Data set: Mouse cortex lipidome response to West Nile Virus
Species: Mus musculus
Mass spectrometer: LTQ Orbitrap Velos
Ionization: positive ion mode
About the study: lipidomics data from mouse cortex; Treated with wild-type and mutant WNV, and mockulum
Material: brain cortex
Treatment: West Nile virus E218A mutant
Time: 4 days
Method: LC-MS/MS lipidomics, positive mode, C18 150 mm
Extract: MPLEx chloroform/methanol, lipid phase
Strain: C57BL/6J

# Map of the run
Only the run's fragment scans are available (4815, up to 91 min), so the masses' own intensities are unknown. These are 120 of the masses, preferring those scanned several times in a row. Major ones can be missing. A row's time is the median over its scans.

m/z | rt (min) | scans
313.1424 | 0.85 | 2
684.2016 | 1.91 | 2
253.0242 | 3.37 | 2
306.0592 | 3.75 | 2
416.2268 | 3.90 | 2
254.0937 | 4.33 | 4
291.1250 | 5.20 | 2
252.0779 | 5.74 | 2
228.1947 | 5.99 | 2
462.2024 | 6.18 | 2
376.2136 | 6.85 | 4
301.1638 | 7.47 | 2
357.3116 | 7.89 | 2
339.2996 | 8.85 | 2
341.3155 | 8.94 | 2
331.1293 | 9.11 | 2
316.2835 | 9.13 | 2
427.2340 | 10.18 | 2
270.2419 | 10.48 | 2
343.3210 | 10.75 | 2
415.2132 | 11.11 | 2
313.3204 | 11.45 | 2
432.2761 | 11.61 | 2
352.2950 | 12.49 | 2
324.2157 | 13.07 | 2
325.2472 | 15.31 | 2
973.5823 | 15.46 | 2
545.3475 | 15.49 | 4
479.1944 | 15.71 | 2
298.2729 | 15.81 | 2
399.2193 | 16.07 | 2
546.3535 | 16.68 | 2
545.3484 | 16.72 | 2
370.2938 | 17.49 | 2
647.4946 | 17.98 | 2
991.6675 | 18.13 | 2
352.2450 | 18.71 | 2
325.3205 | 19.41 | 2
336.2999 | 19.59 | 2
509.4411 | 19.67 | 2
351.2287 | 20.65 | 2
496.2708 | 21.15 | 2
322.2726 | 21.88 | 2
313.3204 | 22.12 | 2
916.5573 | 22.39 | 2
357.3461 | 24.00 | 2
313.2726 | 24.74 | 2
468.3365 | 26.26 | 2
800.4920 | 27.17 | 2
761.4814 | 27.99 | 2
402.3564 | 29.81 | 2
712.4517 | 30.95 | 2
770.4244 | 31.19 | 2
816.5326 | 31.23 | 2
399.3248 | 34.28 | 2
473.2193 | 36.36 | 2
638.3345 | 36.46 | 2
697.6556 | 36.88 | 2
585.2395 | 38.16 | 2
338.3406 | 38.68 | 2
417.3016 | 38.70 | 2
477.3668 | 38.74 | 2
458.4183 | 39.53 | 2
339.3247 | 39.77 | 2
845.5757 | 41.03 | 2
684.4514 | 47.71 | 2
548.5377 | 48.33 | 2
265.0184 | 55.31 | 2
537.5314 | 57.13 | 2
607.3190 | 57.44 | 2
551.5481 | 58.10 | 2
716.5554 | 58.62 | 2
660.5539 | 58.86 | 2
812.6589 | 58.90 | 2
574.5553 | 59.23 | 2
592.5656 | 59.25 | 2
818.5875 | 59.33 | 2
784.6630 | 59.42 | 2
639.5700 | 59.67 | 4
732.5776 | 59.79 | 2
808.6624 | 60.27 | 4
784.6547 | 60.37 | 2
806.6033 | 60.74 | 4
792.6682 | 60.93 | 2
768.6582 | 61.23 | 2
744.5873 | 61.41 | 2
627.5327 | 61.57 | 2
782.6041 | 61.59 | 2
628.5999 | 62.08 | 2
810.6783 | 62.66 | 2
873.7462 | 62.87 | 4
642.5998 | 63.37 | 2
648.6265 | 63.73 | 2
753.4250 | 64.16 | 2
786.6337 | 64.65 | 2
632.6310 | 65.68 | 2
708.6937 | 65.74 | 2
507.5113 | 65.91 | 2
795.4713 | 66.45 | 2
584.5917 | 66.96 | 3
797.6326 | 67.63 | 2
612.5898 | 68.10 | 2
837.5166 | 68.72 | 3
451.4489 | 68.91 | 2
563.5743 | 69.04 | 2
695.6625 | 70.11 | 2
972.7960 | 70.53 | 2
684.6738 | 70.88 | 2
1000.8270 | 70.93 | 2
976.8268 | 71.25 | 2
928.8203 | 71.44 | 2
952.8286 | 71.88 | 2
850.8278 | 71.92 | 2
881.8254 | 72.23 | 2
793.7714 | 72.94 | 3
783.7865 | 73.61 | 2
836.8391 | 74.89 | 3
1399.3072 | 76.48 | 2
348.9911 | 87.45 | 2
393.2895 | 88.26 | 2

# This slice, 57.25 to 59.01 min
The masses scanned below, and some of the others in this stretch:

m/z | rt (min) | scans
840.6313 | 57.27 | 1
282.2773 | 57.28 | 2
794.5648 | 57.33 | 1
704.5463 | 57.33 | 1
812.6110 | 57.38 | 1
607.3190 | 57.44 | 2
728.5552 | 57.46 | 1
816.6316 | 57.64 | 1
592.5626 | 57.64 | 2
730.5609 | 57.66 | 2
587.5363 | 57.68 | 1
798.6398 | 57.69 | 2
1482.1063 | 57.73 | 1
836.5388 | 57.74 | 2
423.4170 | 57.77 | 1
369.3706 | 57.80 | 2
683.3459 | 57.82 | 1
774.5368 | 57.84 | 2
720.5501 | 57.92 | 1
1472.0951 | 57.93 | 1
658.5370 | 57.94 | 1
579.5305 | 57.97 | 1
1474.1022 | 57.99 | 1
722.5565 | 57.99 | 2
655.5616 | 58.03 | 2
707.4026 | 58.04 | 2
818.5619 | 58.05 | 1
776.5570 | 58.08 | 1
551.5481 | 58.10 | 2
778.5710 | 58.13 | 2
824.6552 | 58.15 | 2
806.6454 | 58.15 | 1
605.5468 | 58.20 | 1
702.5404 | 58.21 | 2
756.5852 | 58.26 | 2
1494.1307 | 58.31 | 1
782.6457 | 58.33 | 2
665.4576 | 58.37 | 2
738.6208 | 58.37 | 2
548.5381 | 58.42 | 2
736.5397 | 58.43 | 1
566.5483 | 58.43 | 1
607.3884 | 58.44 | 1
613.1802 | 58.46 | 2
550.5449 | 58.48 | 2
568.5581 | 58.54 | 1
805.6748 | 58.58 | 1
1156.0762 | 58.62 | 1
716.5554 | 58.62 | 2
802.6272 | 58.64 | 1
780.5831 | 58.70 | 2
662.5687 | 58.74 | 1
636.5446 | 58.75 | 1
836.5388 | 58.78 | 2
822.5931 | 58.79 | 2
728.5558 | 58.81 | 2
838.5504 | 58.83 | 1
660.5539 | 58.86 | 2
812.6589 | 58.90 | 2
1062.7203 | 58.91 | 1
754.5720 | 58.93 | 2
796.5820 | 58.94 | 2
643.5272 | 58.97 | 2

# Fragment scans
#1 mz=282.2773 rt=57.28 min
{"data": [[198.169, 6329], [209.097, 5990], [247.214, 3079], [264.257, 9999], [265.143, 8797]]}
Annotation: Tentative composition C18H36NO+. Much of the strong signal is not assigned to this ion.

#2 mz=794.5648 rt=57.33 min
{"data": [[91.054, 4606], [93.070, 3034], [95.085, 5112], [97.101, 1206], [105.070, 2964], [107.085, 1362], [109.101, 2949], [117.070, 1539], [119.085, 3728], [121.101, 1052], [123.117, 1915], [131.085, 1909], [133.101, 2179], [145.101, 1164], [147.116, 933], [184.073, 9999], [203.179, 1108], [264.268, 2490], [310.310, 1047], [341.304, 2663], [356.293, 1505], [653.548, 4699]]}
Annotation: Ion formula C45H81NO8P+; adduct and structure open. Class: Glycerophospholipids.
Peaks:
- 356.293 = C24H38NO+
- 341.304 = C21H41O3+
- 310.310 = C20H40NO+
- 264.268 = C18H34N+
- 203.179 = C15H23+
- 184.073 = C5H15NO4P+
- 147.116 = C11H15+
- 145.101 = C11H13+
- 133.101 = C10H13+
- 131.085 = C10H11+
- 123.117 = C9H15+
- 121.101 = C9H13+
- 119.085 = C9H11+
- 117.070 = C9H9+
- 109.101 = C8H13+
- 107.085 = C8H11+
- 105.070 = C8H9+
- 97.101 = C7H13+
- 95.085 = C7H11+
- 93.070 = C7H9+
- 91.054 = C7H7+

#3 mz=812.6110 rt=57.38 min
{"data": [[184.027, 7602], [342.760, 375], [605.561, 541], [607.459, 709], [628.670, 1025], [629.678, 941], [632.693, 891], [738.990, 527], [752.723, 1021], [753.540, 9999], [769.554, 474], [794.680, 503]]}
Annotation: Tentative composition C44H88NNaO8P+. Class: Glycerophospholipids.
Peaks:
- 753.540 = C41H79NaO8P+ (loss of C3H9N)
- 628.670 = C42H87NNa+

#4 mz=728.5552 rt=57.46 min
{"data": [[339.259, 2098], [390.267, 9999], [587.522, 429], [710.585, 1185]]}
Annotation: Likely the lipid PE 36:1 (C41H80NO8P, [M+H-H2O]+). A better scan would help confirm this.

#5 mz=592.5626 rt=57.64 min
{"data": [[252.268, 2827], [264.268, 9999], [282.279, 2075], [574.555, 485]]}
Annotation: Cer 18:1;O2/20:1, C38H73NO3, [M+H]+; ceramide by its class-specific fragments.
Peaks:
- 574.555 = C38H72NO2+ (loss of H2O)
- 282.279 = C18H36NO+
- 264.268 = C18H34N+
- 252.268 = C17H34N+

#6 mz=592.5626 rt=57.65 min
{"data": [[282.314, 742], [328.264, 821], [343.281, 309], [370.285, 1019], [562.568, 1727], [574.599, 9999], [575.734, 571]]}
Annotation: Ion formula C38H74NO3+; adduct and structure open. A better scan would help confirm this. Much of the strong signal is not assigned to this ion.

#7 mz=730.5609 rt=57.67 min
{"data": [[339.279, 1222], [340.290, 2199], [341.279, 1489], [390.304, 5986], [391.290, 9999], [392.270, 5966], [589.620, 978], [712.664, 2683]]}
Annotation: Tentative composition C41H79NO7P+. The selected precursor is its M+2 isotope peak.

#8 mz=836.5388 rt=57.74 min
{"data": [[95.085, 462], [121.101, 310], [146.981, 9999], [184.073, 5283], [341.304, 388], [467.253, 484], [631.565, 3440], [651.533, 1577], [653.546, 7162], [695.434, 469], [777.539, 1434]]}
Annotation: Tentative composition C46H79NO10P+.
Peaks:
- 777.539 = C45H78O8P+ (loss of CHNO2)
- 653.546 = C43H73O4+
- 631.565 = C41H75O4+
- 184.073 = C5H15NO4P+
- 95.085 = C7H11+

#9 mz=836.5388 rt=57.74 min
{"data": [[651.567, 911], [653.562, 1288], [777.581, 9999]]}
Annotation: Tentative composition C46H79NO10P+. A better scan would help confirm this.

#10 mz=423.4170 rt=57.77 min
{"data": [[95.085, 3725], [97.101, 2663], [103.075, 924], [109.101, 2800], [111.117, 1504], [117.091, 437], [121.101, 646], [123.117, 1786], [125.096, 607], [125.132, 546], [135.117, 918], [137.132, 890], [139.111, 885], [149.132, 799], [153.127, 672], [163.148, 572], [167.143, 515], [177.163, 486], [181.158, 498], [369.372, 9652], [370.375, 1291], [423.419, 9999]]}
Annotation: Formula candidates: C28H55O2+, score 0.59. Under C28H55O2+: peaks explained: 369.372 C24H49O2+, 181.158 C12H21O+, 177.163 C13H21+, 167.143 C11H19O+, 163.148 C12H19+, 153.127 C10H17O+, 149.132 C11H17+, 139.111 C9H15O+, 137.132 C10H17+, 135.117 C10H15+, 125.132 C9H17+, 125.096 C8H13O+, 123.117 C9H15+, 121.101 C9H13+, 117.091 C6H13O2+, 111.117 C8H15+, 109.101 C8H13+, 103.075 C5H11O2+, 97.101 C7H13+, 95.085 C7H11+.

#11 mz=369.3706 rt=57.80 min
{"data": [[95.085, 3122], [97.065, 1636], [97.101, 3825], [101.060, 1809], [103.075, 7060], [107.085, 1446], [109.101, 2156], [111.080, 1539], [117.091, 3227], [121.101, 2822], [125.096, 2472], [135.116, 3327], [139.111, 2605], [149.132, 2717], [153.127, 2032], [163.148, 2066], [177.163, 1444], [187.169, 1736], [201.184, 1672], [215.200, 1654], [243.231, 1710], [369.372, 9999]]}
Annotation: Tentative composition C24H49O2+.
Peaks:
- 369.372 = precursor
- 243.231 = C15H31O2+
- 215.200 = C13H27O2+
- 201.184 = C12H25O2+
- 187.169 = C11H23O2+
- 177.163 = C13H21+
- 163.148 = C12H19+
- 153.127 = C10H17O+
- 149.132 = C11H17+
- 139.111 = C9H15O+
- 135.116 = C10H15+
- 125.096 = C8H13O+
- 121.101 = C9H13+
- 117.091 = C6H13O2+
- 111.080 = C7H11O+
- 109.101 = C8H13+
- 107.085 = C8H11+
- 103.075 = C5H11O2+
- 101.060 = C5H9O2+
- 97.101 = C7H13+
- 97.065 = C6H9O+
- 95.085 = C7H11+

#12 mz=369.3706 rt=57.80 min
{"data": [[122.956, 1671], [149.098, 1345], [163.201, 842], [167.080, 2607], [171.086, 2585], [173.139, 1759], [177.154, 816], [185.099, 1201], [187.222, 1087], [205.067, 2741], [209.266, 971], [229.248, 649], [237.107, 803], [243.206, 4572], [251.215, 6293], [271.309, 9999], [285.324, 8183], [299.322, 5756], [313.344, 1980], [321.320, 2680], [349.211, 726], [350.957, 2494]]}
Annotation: Tentative composition C24H49O2+. A better scan would help confirm this. Much of the strong signal is not assigned to this ion.

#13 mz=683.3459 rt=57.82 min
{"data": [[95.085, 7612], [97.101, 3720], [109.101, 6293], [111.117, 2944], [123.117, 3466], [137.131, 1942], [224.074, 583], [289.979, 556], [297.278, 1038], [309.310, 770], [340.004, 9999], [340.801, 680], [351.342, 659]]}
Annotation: By mass alone: 123.117 C9H15+, 111.117 C8H15+, 109.101 C8H13+, 97.101 C7H13+, 95.085 C7H11+.

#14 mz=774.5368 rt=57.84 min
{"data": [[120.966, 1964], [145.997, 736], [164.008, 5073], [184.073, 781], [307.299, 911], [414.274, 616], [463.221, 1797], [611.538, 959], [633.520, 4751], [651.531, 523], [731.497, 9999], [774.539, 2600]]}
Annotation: Tentative composition C43H78NNaO7P+. A better scan would help confirm this.
Peaks:
- 774.539 = precursor
- 731.497 = C41H73NaO7P+ (loss of C2H5N)
- 633.520 = C41H70NaO3+
- 463.221 = C23H37NaO6P+
- 414.274 = C20H42NNaO4P+
- 307.299 = C21H39O+
- 164.008 = C2H8NNaO4P+
- 145.997 = C2H6NNaO3P+

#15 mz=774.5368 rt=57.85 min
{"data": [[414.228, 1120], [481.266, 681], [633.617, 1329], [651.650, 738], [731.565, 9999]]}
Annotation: Tentative composition C43H78NNaO7P+. A better scan would help confirm this.

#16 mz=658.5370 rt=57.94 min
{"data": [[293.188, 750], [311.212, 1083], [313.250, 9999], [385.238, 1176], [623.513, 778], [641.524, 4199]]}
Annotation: Tentative composition C41H72NO5+. A better scan would help confirm this.

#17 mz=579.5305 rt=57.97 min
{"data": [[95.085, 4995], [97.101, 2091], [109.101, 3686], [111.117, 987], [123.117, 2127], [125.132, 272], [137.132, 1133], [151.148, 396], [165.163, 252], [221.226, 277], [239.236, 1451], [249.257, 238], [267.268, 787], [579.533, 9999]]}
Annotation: Tentative composition C37H71O4+.
Peaks:
- 579.533 = precursor
- 267.268 = C18H35O+
- 249.257 = C18H33+
- 239.236 = C16H31O+
- 221.226 = C16H29+
- 165.163 = C12H21+
- 151.148 = C11H19+
- 137.132 = C10H17+
- 125.132 = C9H17+
- 123.117 = C9H15+
- 111.117 = C8H15+
- 109.101 = C8H13+
- 97.101 = C7H13+
- 95.085 = C7H11+

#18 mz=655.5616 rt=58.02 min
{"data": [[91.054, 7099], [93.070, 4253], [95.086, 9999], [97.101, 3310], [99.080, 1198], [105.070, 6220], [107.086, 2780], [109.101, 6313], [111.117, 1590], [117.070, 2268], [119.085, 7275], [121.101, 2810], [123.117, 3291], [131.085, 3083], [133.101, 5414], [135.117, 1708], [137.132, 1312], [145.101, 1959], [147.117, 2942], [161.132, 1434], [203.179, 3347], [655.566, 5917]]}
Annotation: C43H75O4+; most likely C43H76O5 as [M+H-H2O]+. No structure assigned. Class: Glycerolipids.
Peaks:
- 655.566 = precursor
- 203.179 = C15H23+
- 161.132 = C12H17+
- 147.117 = C11H15+
- 145.101 = C11H13+
- 137.132 = C10H17+
- 135.117 = C10H15+
- 133.101 = C10H13+
- 131.085 = C10H11+
- 123.117 = C9H15+
- 121.101 = C9H13+
- 119.085 = C9H11+
- 117.070 = C9H9+
- 111.117 = C8H15+
- 109.101 = C8H13+
- 107.086 = C8H11+
- 105.070 = C8H9+
- 99.080 = C6H11O+
- 97.101 = C7H13+
- 95.086 = C7H11+
- 93.070 = C7H9+
- 91.054 = C7H7+

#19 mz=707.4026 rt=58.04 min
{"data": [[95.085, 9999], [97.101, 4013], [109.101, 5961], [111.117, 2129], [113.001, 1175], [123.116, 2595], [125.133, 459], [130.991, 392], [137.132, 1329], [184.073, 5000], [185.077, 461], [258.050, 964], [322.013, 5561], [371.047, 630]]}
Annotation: By mass alone: 137.132 C10H17+, 123.116 C9H15+, 111.117 C8H15+, 109.101 C8H13+, 97.101 C7H13+, 95.085 C7H11+.

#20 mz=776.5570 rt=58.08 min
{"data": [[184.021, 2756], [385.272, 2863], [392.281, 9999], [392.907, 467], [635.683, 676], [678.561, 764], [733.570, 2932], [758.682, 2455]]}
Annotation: Tentative composition C45H79NO7P+. A better scan would help confirm this.

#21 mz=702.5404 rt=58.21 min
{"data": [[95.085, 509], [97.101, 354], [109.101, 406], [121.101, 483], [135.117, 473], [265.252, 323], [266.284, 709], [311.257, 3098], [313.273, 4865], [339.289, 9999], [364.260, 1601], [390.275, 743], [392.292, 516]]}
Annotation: C39H77NO7P+; most likely C39H76NO7P as [M+H]+. No structure assigned.
Peaks:
- 392.292 = C20H43NO4P+
- 390.275 = C20H41NO4P+
- 364.260 = C18H39NO4P+
- 339.289 = C21H39O3+
- 313.273 = C19H37O3+
- 311.257 = C19H35O3+
- 266.284 = C18H36N+
- 135.117 = C10H15+
- 121.101 = C9H13+
- 109.101 = C8H13+
- 95.085 = C7H11+

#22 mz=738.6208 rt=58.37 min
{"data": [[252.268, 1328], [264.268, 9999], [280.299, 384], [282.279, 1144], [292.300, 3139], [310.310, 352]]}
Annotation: C44H84NO7+; most likely C44H85NO8 as [M+H-H2O]+. No structure assigned. Class: Sphingolipids.
Peaks:
- 292.300 = C20H38N+
- 282.279 = C18H36NO+
- 264.268 = C18H34N+
- 252.268 = C17H34N+

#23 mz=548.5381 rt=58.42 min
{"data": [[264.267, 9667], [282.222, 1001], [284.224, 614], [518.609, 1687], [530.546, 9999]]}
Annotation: ceramide; Cer 18:1;O2/18:0; C36H71NO3; [M+H-H2O]+.
Peaks:
- 264.267 = C18H34N+

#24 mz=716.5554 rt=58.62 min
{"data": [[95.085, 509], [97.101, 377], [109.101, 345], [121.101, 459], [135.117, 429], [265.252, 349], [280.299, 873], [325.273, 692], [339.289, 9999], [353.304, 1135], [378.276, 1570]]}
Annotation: C40H79NO7P+; most likely C40H78NO7P as [M+H]+. No structure assigned.
Peaks:
- 378.276 = C19H41NO4P+
- 353.304 = C22H41O3+
- 339.289 = C21H39O3+
- 325.273 = C20H37O3+
- 280.299 = C19H38N+
- 135.117 = C10H15+
- 121.101 = C9H13+
- 95.085 = C7H11+

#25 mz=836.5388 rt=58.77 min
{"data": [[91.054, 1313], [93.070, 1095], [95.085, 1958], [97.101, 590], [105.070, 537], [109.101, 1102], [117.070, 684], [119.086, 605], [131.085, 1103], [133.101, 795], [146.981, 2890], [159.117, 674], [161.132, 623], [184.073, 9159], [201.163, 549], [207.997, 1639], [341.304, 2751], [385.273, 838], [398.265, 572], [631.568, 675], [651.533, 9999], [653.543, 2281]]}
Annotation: [M+H]+ of PS 40:6, C46H78NO10P.
Peaks:
- 398.265 = C18H41NO6P+
- 385.273 = C25H37O3+
- 341.304 = C21H41O3+
- 201.163 = C15H21+
- 184.073 = C5H15NO4P+
- 161.132 = C12H17+
- 159.117 = C12H15+
- 133.101 = C10H13+
- 131.085 = C10H11+
- 119.086 = C9H11+
- 117.070 = C9H9+
- 109.101 = C8H13+
- 105.070 = C8H9+
- 97.101 = C7H13+
- 95.085 = C7H11+
- 93.070 = C7H9+
- 91.054 = C7H7+

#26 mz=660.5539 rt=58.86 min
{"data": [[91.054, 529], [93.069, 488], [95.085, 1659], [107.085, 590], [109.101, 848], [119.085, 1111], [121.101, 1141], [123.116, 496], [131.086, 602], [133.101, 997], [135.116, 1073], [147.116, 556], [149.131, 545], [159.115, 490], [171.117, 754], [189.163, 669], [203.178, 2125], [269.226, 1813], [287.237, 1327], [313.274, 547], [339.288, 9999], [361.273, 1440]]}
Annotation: Tentative composition C41H74NO5+.
Peaks:
- 361.273 = C23H37O3+
- 339.288 = C21H39O3+
- 313.274 = C19H37O3+
- 287.237 = C20H31O+
- 269.226 = C20H29+
- 203.178 = C15H23+
- 189.163 = C14H21+
- 171.117 = C13H15+
- 149.131 = C11H17+
- 147.116 = C11H15+
- 135.116 = C10H15+
- 133.101 = C10H13+
- 131.086 = C10H11+
- 123.116 = C9H15+
- 121.101 = C9H13+
- 119.085 = C9H11+
- 109.101 = C8H13+
- 107.085 = C8H11+
- 95.085 = C7H11+
- 93.069 = C7H9+
- 91.054 = C7H7+

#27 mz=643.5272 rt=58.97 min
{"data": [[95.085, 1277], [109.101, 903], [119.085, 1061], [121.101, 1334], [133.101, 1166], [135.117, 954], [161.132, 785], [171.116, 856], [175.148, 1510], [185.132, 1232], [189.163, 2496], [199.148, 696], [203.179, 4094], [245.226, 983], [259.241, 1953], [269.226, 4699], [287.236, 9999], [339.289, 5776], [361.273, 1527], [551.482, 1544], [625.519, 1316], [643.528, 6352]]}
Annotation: C41H71O5+; most likely C41H70O5 as [M+H]+. No structure assigned. Class: Glycerolipids.
Peaks:
- 643.528 = precursor
- 625.519 = C41H69O4+ (loss of H2O)
- 551.482 = C38H63O2+ (loss of C3H8O3)
- 361.273 = C23H37O3+
- 339.289 = C21H39O3+
- 287.236 = C20H31O+
- 269.226 = C20H29+
- 259.241 = C19H31+
- 245.226 = C18H29+
- 203.179 = C15H23+
- 199.148 = C15H19+
- 189.163 = C14H21+
- 185.132 = C14H17+
- 175.148 = C13H19+
- 171.116 = C13H15+
- 161.132 = C12H17+
- 135.117 = C10H15+
- 133.101 = C10H13+
- 121.101 = C9H13+
- 119.085 = C9H11+
- 109.101 = C8H13+
- 95.085 = C7H11+

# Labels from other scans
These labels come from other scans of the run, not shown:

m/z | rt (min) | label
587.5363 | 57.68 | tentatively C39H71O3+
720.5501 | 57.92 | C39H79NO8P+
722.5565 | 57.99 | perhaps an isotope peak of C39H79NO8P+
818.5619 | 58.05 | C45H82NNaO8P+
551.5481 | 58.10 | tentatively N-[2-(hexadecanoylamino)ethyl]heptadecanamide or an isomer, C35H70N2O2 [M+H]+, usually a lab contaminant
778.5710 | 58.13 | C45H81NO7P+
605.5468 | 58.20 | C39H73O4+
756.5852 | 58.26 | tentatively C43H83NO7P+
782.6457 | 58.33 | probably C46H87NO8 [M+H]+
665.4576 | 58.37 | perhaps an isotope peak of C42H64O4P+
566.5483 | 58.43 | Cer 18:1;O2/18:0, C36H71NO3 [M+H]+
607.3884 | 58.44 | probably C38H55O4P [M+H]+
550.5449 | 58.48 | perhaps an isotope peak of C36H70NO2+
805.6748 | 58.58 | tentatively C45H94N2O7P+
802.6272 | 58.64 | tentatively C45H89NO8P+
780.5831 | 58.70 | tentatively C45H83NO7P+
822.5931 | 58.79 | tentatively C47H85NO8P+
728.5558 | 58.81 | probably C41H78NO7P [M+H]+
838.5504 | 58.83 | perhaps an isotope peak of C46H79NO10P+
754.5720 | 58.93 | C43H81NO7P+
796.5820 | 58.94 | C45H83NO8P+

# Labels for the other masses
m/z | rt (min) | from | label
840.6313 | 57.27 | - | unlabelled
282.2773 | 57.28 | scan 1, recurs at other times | tentatively C18H36NO+ (the spectrum may be mixed) (perhaps background, or a peak's tail)
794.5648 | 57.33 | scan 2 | C45H81NO8P+
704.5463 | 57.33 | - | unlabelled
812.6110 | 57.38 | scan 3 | tentatively C44H88NNaO8P+
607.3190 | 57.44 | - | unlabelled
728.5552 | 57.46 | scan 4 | likely PE 36:1, C41H80NO8P [M+H-H2O]+
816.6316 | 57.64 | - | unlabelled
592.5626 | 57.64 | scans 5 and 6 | Cer 18:1;O2/20:1, C38H73NO3 [M+H]+
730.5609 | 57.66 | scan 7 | perhaps an isotope peak of C41H79NO7P+
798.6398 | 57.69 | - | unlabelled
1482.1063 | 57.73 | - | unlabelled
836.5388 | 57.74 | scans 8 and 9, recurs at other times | tentatively C46H79NO10P+ (perhaps background, or a peak's tail)
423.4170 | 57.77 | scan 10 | unlabelled
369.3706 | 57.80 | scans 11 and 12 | tentatively C24H49O2+
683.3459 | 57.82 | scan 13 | unlabelled
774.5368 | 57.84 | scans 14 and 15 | tentatively C43H78NNaO7P+
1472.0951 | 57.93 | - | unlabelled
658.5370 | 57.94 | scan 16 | tentatively C41H72NO5+
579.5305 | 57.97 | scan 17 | tentatively C37H71O4+
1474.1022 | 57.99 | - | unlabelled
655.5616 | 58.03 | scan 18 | probably C43H76O5 [M+H-H2O]+
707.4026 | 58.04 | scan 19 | unlabelled
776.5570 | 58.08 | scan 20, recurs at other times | tentatively C45H79NO7P+ (perhaps background, or a peak's tail)
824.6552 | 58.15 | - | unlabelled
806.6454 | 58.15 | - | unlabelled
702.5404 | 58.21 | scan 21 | probably C39H76NO7P [M+H]+
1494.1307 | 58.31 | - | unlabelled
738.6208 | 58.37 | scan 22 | probably C44H85NO8 [M+H-H2O]+
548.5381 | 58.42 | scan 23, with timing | probably [M+H-H2O]+ of the molecule that gives 566.5483 (Cer 18:1;O2/18:0)
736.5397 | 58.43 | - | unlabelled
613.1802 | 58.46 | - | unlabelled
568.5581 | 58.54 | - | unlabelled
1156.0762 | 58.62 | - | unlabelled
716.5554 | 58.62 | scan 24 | probably C40H78NO7P [M+H]+
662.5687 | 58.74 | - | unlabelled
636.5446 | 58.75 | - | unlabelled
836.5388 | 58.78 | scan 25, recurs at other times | PS 40:6, C46H78NO10P [M+H]+ (perhaps background, or a peak's tail)
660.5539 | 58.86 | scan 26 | tentatively C41H74NO5+
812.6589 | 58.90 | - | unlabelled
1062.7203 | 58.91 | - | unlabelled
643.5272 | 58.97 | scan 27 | probably C41H70O5 [M+H]+

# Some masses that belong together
- At 58.43 min, 2 masses probably come from one molecule, Cer 18:1;O2/18:0 (C36H71NO3): 566.5483 [M+H]+ and 548.5381 [M+H-H2O]+.